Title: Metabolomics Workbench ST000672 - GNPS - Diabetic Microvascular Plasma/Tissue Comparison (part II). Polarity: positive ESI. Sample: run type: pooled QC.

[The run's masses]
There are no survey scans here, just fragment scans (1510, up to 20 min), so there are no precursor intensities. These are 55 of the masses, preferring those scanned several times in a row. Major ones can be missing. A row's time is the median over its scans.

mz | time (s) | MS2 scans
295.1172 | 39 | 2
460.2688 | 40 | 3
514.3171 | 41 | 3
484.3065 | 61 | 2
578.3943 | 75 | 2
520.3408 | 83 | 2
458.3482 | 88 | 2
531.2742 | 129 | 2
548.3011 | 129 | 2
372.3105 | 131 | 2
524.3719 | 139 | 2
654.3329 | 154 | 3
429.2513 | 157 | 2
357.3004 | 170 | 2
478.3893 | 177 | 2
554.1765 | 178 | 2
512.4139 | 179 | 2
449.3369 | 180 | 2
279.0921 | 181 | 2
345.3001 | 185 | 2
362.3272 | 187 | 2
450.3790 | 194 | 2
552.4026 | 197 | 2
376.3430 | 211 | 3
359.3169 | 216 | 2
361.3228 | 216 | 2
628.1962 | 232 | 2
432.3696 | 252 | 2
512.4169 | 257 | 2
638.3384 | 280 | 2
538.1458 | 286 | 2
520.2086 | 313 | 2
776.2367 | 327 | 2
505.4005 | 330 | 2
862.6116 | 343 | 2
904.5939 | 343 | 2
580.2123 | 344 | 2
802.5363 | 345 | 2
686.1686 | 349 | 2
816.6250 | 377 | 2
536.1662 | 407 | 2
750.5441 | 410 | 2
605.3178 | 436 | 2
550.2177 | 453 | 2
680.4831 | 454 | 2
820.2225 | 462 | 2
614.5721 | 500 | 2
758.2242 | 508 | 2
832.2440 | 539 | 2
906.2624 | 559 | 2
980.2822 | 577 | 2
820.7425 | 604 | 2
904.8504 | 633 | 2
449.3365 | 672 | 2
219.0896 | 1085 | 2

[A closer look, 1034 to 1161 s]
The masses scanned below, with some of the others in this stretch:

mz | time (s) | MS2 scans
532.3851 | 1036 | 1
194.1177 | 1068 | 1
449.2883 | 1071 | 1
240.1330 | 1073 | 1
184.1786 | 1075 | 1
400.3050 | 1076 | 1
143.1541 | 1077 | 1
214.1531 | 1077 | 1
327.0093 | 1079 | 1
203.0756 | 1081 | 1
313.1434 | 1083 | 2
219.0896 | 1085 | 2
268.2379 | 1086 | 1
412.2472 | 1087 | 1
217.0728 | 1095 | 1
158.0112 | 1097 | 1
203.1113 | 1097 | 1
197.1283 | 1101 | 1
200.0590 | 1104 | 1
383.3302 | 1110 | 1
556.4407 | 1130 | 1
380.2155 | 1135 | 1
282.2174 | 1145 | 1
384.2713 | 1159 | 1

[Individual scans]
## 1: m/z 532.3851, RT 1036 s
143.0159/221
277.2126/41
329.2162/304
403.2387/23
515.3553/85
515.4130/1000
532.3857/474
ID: Tentative composition C28H54NO8+. This scan alone may not settle the call. Some main peaks are unassigned, so the spectrum may be mixed.

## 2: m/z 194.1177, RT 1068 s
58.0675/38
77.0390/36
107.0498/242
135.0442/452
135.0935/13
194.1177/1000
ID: The ion is C11H16NO2+. Confidence 1.00.
Assigned peaks: m/z 194.1177 precursor; m/z 135.0442 C8H7O2+ (loss of C3H9N); m/z 107.0498 C7H7O+ (loss of C4H9NO); m/z 77.0390 C6H5+

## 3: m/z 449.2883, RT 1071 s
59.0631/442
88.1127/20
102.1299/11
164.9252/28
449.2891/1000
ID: Tentative composition C24H42NaO6+. Another ion of the same compound would help confirm this.

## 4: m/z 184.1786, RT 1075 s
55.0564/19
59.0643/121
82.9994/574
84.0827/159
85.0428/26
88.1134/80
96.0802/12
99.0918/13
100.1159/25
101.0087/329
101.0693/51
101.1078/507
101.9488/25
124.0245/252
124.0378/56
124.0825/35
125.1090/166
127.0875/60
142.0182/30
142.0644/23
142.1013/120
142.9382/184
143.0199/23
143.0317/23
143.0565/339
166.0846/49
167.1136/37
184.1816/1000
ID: Small ions: 88.1134 C5H14N+.

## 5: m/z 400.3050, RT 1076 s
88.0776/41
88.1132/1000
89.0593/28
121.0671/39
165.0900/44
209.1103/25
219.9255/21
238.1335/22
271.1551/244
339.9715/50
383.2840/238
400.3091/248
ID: Tentative composition C22H42NO5+. This spectrum alone may not be enough to confirm it. Confidence 0.56.
Assigned peaks: m/z 400.3091 precursor; m/z 271.1551 C14H23O5+

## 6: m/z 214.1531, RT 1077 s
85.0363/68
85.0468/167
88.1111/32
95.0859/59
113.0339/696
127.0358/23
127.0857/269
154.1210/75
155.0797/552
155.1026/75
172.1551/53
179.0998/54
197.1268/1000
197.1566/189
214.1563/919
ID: Neutral losses: NH3 to 197.1268, C3H9N to 155.0797.

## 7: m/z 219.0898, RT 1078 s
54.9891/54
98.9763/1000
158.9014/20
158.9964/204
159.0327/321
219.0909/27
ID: Reads as metal adduct ion. Confidence 0.71.

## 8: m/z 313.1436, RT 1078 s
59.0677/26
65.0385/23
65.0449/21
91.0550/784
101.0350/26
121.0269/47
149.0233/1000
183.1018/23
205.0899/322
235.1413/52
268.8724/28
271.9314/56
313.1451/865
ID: Likely Benzyl butyl phthalate, CCCCOC(=O)c1ccccc1C(=O)OCc1ccccc1 or a close isomer (C19H20O4, [M+H]+). Confidence 0.81. Likely class: Benzene and substituted derivatives.
Assigned peaks: m/z 313.1451 precursor; m/z 149.0233 C8H5O3+; m/z 91.0550 C7H7+
Ranked candidates for C19H20O4 [M+H]+: Benzyl butyl phthalate, CCCCOC(=O)c1ccccc1C(=O)OCc1ccccc1 (0.45); something else (0.55)

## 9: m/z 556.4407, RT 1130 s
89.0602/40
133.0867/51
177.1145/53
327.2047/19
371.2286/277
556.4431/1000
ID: [M+NH4]+ of C28H58O9; a weak lead is Octaethylene glycol monododecyl ether, CCCCCCCCCCCCOCCOCCOCCOCCOCCOCCOCCOCCO or something close to it. Confidence 0.53. Likely class: Organooxygen compounds.
Assigned peaks: m/z 556.4431 precursor; m/z 371.2286 C16H35O9+; m/z 327.2047 C14H31O8+; m/z 177.1145 C11H15NO+•; m/z 133.0867 C6H13O3+; m/z 89.0602 C4H9O2+
Ranked candidates for C28H58O9 [M+NH4]+: Octaethylene glycol monododecyl ether, CCCCCCCCCCCCOCCOCCOCCOCCOCCOCCOCCOCCO (0.34); CCCCCCCCCCC(C)OCCOCCOCCOCCOCCOCCOCCOCCO (in silico) (0.04); something else (0.62)

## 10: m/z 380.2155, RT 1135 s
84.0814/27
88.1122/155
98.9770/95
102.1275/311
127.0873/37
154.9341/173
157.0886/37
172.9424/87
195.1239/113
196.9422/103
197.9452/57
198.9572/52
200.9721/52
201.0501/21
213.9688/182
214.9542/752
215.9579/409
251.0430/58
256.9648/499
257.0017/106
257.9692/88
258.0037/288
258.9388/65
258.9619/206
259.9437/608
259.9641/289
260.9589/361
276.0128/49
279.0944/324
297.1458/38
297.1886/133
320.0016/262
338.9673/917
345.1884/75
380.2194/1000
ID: Small ions: 102.1275 C6H16N+, 88.1122 C5H14N+.

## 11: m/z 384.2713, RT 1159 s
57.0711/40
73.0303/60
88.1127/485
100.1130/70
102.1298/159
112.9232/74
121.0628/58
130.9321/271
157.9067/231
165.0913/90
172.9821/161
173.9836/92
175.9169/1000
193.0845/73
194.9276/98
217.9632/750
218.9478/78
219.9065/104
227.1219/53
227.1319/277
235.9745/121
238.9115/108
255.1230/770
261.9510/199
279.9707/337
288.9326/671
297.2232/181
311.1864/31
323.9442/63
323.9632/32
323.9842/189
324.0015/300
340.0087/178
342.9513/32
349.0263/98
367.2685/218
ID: Small ions: 100.1130 C6H14N+, 88.1127 C5H14N+.

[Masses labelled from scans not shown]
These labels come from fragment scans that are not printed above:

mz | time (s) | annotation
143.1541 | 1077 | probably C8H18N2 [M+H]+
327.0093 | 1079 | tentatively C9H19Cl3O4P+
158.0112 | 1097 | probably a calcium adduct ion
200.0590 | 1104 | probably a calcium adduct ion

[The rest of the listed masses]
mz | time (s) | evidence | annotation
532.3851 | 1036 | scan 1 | tentatively C28H54NO8+ (the spectrum may be mixed)
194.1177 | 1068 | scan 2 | C11H16NO2+
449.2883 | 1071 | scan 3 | tentatively C24H42NaO6+
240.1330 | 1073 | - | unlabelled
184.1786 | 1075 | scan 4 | unlabelled
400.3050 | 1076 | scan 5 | tentatively C22H42NO5+
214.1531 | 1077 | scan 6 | unlabelled
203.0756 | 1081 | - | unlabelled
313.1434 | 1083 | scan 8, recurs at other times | likely Benzyl butyl phthalate or an isomer, C19H20O4 [M+H]+, usually a lab contaminant (perhaps background, or a peak's tail)
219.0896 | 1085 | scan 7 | probably a metal adduct ion
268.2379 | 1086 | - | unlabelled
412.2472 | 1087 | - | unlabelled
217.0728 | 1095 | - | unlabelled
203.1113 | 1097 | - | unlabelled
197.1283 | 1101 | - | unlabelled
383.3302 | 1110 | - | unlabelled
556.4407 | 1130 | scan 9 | tentatively Octaethylene glycol monododecyl ether or an isomer, C28H58O9 [M+NH4]+, usually a lab contaminant
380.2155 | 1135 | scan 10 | unlabelled
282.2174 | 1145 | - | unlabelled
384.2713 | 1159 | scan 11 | unlabelled